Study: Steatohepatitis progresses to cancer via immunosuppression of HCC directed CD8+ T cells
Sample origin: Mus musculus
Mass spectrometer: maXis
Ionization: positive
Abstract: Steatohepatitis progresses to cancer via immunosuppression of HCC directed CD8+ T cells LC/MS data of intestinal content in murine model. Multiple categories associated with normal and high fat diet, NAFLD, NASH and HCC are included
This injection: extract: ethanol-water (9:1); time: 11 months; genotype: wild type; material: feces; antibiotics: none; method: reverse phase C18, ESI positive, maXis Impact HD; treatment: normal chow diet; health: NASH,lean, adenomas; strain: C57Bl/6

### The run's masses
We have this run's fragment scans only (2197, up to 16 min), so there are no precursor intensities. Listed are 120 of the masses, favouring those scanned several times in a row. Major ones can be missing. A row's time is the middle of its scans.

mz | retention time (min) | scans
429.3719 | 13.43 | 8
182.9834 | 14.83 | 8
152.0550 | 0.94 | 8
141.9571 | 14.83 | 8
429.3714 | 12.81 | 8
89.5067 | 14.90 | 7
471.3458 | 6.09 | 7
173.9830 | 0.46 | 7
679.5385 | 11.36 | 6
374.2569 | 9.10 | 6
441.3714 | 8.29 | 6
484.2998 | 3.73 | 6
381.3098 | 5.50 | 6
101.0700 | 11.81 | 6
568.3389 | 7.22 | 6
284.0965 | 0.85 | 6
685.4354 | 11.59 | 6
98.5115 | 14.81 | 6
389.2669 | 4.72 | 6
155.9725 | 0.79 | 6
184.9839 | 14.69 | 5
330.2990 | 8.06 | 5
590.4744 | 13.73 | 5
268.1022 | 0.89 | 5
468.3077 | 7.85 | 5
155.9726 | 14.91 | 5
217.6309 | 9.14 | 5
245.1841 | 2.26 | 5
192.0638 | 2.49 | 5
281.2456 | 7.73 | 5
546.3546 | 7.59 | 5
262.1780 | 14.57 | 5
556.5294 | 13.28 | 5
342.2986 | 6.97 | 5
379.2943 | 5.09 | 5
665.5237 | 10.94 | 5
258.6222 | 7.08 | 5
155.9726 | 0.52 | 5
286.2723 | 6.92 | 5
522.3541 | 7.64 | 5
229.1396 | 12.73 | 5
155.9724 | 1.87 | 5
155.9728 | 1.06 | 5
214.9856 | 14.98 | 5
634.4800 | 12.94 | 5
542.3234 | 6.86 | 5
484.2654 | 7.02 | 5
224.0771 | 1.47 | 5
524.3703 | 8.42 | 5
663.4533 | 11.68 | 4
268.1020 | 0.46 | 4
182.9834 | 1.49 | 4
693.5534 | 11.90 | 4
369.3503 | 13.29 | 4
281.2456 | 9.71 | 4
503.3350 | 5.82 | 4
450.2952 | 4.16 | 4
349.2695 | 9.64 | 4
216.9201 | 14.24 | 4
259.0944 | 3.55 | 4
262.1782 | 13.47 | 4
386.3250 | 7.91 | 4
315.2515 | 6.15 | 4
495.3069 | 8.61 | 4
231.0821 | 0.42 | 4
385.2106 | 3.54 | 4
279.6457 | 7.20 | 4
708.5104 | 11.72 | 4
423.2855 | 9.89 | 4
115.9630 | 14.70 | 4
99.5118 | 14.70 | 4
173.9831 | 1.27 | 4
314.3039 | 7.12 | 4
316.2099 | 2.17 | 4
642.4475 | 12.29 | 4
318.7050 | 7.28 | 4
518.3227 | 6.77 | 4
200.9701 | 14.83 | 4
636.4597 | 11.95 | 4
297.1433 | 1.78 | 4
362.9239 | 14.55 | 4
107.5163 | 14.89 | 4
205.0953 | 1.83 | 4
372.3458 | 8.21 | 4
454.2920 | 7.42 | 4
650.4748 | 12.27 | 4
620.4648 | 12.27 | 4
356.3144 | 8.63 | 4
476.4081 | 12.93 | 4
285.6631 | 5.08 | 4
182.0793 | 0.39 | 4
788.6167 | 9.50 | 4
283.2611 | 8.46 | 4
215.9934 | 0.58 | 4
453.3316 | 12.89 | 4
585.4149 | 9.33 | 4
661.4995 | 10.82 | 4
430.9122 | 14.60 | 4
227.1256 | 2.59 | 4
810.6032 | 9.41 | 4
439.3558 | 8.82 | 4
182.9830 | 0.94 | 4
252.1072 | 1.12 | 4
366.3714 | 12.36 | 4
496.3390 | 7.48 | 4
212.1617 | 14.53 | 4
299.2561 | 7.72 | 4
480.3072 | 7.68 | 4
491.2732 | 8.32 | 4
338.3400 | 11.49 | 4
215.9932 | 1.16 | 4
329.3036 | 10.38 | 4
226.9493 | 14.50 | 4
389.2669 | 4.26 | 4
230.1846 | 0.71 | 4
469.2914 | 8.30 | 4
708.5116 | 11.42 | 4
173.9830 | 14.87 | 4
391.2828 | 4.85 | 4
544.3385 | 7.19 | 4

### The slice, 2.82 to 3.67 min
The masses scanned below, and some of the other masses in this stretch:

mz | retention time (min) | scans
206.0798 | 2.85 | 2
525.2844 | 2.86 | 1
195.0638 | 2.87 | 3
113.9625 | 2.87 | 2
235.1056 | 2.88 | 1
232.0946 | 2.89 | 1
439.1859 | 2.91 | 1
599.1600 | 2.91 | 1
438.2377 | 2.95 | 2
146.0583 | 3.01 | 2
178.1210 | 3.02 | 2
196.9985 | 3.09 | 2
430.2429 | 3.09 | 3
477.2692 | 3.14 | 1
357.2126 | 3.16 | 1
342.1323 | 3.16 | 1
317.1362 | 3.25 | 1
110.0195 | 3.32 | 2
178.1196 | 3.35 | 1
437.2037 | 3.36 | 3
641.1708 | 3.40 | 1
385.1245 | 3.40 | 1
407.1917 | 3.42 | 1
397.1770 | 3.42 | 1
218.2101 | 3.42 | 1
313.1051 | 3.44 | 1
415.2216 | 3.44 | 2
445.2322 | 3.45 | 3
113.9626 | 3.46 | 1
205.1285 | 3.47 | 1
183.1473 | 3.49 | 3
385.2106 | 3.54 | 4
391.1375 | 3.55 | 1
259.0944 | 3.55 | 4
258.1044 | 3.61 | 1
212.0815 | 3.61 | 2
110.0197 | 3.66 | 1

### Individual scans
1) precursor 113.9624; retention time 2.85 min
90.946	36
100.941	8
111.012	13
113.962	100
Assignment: Reads as inorganic or metal-containing ion.

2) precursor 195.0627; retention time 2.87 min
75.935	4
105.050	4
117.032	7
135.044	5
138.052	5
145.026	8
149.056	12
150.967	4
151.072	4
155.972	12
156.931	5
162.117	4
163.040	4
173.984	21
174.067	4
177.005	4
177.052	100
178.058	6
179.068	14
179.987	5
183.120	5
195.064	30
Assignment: Losses from the precursor: H2O to 177.052, CH2O2 to 149.056. No confident formula. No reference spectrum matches.

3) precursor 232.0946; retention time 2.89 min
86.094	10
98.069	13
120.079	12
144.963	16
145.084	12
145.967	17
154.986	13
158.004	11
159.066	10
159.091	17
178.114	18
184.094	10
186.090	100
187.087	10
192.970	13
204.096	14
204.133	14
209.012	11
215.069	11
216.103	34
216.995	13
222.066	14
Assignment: Best ion formula, uncertain: C13H14NO3+. A better scan would help confirm this.

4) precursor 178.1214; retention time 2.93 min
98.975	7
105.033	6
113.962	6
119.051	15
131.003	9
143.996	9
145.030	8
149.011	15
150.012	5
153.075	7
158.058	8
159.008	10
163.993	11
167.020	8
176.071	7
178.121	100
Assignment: Best ion formula, uncertain: C11H16NO+. A better scan would help confirm this.

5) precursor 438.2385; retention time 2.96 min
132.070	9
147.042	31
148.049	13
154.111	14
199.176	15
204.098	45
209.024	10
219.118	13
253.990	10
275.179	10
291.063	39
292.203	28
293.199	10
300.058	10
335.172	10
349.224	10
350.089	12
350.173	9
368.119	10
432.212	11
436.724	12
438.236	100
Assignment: [M+H]+ of C25H31N3O4; a weak lead is Dicoumaroyl Spermidine, O=C(C=Cc1ccc(O)cc1)NCCCCNCCCNC(=O)C=Cc1ccc(O)cc1 or something close to it.
Candidates for C25H31N3O4 [M+H]+, with the chance of each: Dicoumaroyl Spermidine, O=C(C=Cc1ccc(O)cc1)NCCCCNCCCNC(=O)C=Cc1ccc(O)cc1 (22%); NCCCNCCCCN(C(=O)C=Cc1ccc(O)cc1)C(=O)C=Cc1ccc(O)cc1 (4%); other (74%)
Peak assignments: m/z 438.236 C25H32N3O4+ (precursor); m/z 350.173 C22H24NO3+; m/z 335.172 C21H23N2O2+; m/z 293.199 C20H25N2+; m/z 275.179 C21H23+; m/z 219.118 C17H15+; m/z 204.098 C7H14N3O4+; m/z 148.049 C7H6N3O+; m/z 147.042 C4H7N2O4+

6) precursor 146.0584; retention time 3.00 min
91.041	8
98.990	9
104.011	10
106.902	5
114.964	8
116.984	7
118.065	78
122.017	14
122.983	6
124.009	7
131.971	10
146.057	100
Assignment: Losses from the precursor: C3H6 to 104.011. Tentative formulas, best first: C9H8NO+, score 0.45. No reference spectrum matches.

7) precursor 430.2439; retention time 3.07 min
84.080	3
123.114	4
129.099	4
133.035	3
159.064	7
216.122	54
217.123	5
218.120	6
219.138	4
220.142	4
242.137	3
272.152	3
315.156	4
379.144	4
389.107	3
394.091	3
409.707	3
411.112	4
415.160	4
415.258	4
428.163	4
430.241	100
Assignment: Likely COC(=O)CCC(=O)OCCN1C(C)(C)CC(OC(=O)CCC(=O)OC)CC1(C)C (C21H35NO8, [M+H]+). A better scan would help confirm this.
Candidates for C21H35NO8 [M+H]+, with the chance of each: COC(=O)CCC(=O)OCCN1C(C)(C)CC(OC(=O)CCC(=O)OC)CC1(C)C (72%); other (28%)
Peak assignments: m/z 430.241 C21H36NO8+ (precursor); m/z 315.156 C19H23O4+; m/z 242.137 C12H20NO4+; m/z 219.138 C14H19O2+; m/z 218.120 C13H16NO2+; m/z 216.122 C10H18NO4+; m/z 159.064 C7H11O4+ (*CCOC(=O)CCC(=O)OC); m/z 84.080 C5H10N+ tetrahydropyridinium (piperidine type)

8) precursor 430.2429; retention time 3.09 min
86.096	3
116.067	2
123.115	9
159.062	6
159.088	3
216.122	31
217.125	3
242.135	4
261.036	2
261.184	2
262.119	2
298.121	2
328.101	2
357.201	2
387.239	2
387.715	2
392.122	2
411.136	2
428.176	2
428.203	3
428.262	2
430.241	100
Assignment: Tentatively COC(=O)CCC(=O)OCCN1C(C)(C)CC(OC(=O)CCC(=O)OC)CC1(C)C (C21H35NO8, [M+H]+). A better scan would help confirm this.
Candidates for C21H35NO8 [M+H]+, with the chance of each: COC(=O)CCC(=O)OCCN1C(C)(C)CC(OC(=O)CCC(=O)OC)CC1(C)C (62%); other (38%)
Peak assignments: m/z 430.241 C21H36NO8+ (precursor); m/z 387.239 C20H35O7+; m/z 261.184 C17H25O2+; m/z 216.122 C10H18NO4+; m/z 86.096 C5H12N+

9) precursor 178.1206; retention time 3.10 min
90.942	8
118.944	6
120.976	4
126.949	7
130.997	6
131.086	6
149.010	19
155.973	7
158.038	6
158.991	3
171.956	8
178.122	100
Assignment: Best ion formula, uncertain: C11H16NO+. A better scan would help confirm this.

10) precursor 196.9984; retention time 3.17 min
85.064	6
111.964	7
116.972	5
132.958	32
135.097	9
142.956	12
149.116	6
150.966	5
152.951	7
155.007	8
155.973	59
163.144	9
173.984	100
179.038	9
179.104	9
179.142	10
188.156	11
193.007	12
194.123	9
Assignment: Reads as inorganic or metal-containing ion.

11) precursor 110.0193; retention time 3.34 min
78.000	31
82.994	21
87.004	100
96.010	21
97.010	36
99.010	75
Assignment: Reads as inorganic or metal-containing ion.

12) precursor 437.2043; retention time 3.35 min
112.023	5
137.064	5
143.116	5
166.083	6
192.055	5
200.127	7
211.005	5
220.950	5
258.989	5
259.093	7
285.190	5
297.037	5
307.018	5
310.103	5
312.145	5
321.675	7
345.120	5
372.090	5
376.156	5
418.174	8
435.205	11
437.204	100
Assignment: Best ion formula, uncertain: C23H30N2NaO5+. Another ion of the same compound would help confirm this.

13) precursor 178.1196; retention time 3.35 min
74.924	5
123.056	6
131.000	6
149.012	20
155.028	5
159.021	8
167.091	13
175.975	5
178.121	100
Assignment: Best ion formula, uncertain: C9H17NNaO+. Possibly formed in the source.

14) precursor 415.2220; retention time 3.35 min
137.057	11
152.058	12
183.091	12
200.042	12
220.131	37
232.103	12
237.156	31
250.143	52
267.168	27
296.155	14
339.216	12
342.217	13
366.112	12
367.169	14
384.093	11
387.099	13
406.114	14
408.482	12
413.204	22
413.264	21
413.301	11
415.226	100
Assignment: Best ion formula, uncertain: C23H31N2O5+. A better scan would help confirm this.

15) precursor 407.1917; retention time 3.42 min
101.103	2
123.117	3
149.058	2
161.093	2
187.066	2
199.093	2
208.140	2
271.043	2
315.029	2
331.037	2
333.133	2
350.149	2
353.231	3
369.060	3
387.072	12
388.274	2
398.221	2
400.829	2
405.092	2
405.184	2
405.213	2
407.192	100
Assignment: The ion is C22H28N2NaO4+. Another ion of the same compound would help confirm this.

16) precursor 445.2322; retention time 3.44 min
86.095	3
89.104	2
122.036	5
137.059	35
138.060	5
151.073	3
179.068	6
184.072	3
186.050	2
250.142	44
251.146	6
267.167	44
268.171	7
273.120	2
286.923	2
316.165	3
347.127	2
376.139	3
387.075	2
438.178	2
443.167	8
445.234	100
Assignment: Tentatively JBIR-94, COc1cc(CCC(=O)NCCCCNC(=O)CCc2ccc(O)c(OC)c2)ccc1O (C24H32N2O6, [M+H]+).
Candidates for C24H32N2O6 [M+H]+, with the chance of each: JBIR-94, COc1cc(CCC(=O)NCCCCNC(=O)CCc2ccc(O)c(OC)c2)ccc1O (63%); other (37%)
Peak assignments: m/z 445.234 C24H33N2O6+ (precursor); m/z 347.127 C17H19N2O6+; m/z 250.142 C14H20NO3+; m/z 179.068 C5H11N2O5+; m/z 137.059 C8H9O2+; m/z 86.095 C5H12N+

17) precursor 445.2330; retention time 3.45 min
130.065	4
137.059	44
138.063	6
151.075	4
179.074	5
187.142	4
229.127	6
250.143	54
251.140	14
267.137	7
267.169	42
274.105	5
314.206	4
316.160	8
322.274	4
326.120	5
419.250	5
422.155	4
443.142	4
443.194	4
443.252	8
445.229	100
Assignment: C24H33N2O6+; most likely C24H32N2O6 as [M+H]+. No structure assigned.
Candidates for C24H32N2O6 [M+H]+, with the chance of each: JBIR-94, COc1cc(CCC(=O)NCCCCNC(=O)CCc2ccc(O)c(OC)c2)ccc1O (38%); other (62%)
Peak assignments: m/z 445.229 C24H33N2O6+ (precursor); m/z 274.105 C15H16NO4+; m/z 267.169 C14H23N2O3+; m/z 267.137 C18H19O2+; m/z 251.140 C13H19N2O3+; m/z 250.143 C14H20NO3+; m/z 151.075 C9H11O2+; m/z 137.059 C8H9O2+; m/z 130.065 C9H8N+

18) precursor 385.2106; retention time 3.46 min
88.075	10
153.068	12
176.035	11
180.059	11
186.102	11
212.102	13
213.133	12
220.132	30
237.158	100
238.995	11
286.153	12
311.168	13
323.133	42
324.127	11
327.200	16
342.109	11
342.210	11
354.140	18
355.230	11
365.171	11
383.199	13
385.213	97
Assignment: Best ion formula, uncertain: C22H29N2O4+. A better scan would help confirm this.

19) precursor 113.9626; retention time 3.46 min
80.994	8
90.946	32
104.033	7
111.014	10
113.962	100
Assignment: Reads as inorganic or metal-containing ion. A better scan would help confirm this.

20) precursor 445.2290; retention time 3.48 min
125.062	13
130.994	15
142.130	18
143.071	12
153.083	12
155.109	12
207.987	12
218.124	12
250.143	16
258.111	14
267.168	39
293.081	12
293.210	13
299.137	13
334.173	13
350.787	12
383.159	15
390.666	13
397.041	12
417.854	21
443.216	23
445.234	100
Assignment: Best ion formula, uncertain: C24H33N2O6+. A better scan would help confirm this.

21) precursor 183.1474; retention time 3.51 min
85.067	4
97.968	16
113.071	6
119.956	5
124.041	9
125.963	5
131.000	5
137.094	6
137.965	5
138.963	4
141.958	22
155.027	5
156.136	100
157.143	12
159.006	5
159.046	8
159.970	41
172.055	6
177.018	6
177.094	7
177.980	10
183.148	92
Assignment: The ion is C10H19N2O+. A better scan would help confirm this. Much of the strong signal is not assigned to this ion.

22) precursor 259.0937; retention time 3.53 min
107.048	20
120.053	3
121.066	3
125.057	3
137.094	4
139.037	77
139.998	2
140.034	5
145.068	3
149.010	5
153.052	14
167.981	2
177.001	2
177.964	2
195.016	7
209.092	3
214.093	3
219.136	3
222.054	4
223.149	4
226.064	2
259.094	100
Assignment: Best ion formula, uncertain: C15H15O4+. A better scan would help confirm this.
Candidates for C15H14O4 [M+H]+, with the chance of each: O=C1CCC2=C(C1)OCC(c1ccc(O)cc1)C2=O (10%); Epidistenin, Oc1cc(O)c2c(c1)OC(c1ccccc1)C(O)C2 (4%); other (86%)
Peak assignments: m/z 259.094 C15H15O4+ (precursor); m/z 139.037 C7H7O3+; m/z 121.066 C8H9O+; m/z 107.048 C7H7O+

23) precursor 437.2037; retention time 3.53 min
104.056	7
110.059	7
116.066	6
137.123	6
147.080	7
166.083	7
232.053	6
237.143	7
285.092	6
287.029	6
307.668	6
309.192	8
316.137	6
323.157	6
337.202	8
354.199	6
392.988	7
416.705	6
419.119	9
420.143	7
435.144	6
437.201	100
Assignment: C23H30N2NaO5+; most likely C23H30N2O5 as [M+Na]+. No structure assigned. Another ion of the same compound would help confirm this.
Peak assignments: m/z 437.201 C23H30N2NaO5+ (precursor); m/z 309.192 C18H26N2NaO+; m/z 285.092 C20H13O2+; m/z 237.143 C9H21N2O5+; m/z 166.083 C7H13NNaO2+; m/z 147.080 C10H11O+; m/z 110.059 C6H8NO+

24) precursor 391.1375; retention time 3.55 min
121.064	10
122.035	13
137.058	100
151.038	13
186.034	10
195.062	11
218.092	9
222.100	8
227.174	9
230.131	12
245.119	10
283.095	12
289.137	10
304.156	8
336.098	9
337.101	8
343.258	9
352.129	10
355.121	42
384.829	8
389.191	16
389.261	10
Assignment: Best ion formula, uncertain: C20H23O8+.
Candidates for C20H22O8 [M+H]+, with the chance of each: COc1cc(C2Oc3c(OC)cc(C(=O)C(O)CO)cc3C2CO)ccc1O (14%); COc1cc(CC2(O)COC(=O)C2(O)Cc2ccc(O)c(OC)c2)ccc1O (4%); other (82%)
Peak assignments: m/z 355.121 C20H19O6+; m/z 283.095 C17H15O4+; m/z 245.119 C15H17O3+; m/z 151.038 C8H7O3+; m/z 137.058 C8H9O2+; m/z 121.064 C8H9O+

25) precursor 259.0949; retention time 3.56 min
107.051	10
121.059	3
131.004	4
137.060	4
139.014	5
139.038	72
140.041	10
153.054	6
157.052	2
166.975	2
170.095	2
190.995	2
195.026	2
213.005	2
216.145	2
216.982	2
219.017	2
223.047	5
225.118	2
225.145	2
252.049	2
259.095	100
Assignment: C15H15O4+; most likely C15H14O4 as [M+H]+. No structure assigned. A better scan would help confirm this.
Candidates for C15H14O4 [M+H]+, with the chance of each: O=C1CCC2=C(C1)OCC(c1ccc(O)cc1)C2=O (11%); Epidistenin, Oc1cc(O)c2c(c1)OC(c1ccccc1)C(O)C2 (4%); other (85%)
Peak assignments: m/z 259.095 C15H15O4+ (precursor); m/z 153.054 C8H9O3+; m/z 139.038 C7H7O3+; m/z 137.060 C8H9O2+; m/z 107.051 C7H7O+

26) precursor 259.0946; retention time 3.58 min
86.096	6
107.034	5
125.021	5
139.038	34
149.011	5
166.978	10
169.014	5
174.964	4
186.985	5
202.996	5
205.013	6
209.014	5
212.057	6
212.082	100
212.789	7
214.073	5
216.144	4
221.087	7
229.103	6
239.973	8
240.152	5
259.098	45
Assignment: C15H15O4+; most likely C15H14O4 as [M+H]+. No structure assigned. A better scan would help confirm this.
Candidates for C15H14O4 [M+H]+, with the chance of each: O=C1CCC2=C(C1)OCC(c1ccc(O)cc1)C2=O (11%); Epidistenin, Oc1cc(O)c2c(c1)OC(c1ccccc1)C(O)C2 (4%); other (85%)
Peak assignments: m/z 259.098 C15H15O4+ (precursor); m/z 139.038 C7H7O3+; m/z 107.034 C3H7O4+

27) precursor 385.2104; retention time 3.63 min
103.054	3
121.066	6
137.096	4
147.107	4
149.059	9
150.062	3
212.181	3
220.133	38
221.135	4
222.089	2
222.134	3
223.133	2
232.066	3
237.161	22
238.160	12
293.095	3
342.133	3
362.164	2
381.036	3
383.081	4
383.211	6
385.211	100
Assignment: The ion is C22H29N2O4+. A better scan would help confirm this.
Peak assignments: m/z 385.211 C22H29N2O4+ (precursor); m/z 238.160 C17H20N+; m/z 237.161 C13H21N2O2+; m/z 223.133 C13H19O3+; m/z 220.133 C13H18NO2+; m/z 149.059 C9H9O2+; m/z 137.096 C9H13O+; m/z 121.066 C8H9O+; m/z 103.054 C8H7+

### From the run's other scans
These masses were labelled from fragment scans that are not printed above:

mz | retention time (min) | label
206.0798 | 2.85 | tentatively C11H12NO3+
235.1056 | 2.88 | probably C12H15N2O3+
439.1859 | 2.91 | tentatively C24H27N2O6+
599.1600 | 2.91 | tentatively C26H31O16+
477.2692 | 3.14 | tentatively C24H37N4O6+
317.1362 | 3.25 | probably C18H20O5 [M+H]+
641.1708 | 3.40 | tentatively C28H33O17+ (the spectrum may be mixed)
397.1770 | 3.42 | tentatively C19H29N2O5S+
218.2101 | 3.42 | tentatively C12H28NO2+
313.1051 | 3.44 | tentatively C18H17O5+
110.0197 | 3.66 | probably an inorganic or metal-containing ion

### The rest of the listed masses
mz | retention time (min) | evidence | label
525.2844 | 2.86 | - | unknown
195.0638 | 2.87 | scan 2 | unknown
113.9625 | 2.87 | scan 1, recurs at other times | probably an inorganic or metal-containing ion (perhaps background, or a peak's tail)
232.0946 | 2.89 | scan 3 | tentatively C13H14NO3+
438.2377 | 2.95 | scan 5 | tentatively Dicoumaroyl Spermidine or an isomer, C25H31N3O4 [M+H]+
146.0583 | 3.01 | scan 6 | unknown
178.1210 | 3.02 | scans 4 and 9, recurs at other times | tentatively C11H16NO+ (perhaps background, or a peak's tail)
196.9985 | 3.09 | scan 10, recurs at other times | probably an inorganic or metal-containing ion (perhaps background, or a peak's tail)
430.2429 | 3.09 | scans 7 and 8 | likely COC(=O)CCC(=O)OCCN1C(C)(C)CC(OC(=O)CCC(=O)OC)CC1(C)C, C21H35NO8 [M+H]+, usually a lab contaminant
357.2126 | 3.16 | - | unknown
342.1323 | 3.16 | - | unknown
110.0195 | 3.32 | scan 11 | probably an inorganic or metal-containing ion
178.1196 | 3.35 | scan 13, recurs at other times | tentatively C9H17NNaO+ (perhaps background, or a peak's tail)
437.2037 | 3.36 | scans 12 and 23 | probably C23H30N2O5 [M+Na]+
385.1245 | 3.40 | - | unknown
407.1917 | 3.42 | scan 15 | probably C22H28N2NaO4+
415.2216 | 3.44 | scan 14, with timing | probably [M+H]+ of the molecule that gives 437.2037 (C23H30N2O5)
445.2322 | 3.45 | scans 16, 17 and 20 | tentatively JBIR-94, C24H32N2O6 [M+H]+
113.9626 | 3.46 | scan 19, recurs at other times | probably an inorganic or metal-containing ion (perhaps background, or a peak's tail)
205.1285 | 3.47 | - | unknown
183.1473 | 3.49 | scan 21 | probably C10H19N2O+ (the spectrum may be mixed)
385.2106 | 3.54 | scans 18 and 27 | tentatively C22H29N2O4+
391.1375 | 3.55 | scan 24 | tentatively C20H23O8+
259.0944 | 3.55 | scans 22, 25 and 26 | probably C15H14O4 [M+H]+
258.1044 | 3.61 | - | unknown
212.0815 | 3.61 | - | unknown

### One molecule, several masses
- At 3.36 min, 2 masses probably come from one molecule, C23H30N2O5: 437.2037 [M+Na]+ and 415.2216 [M+H]+.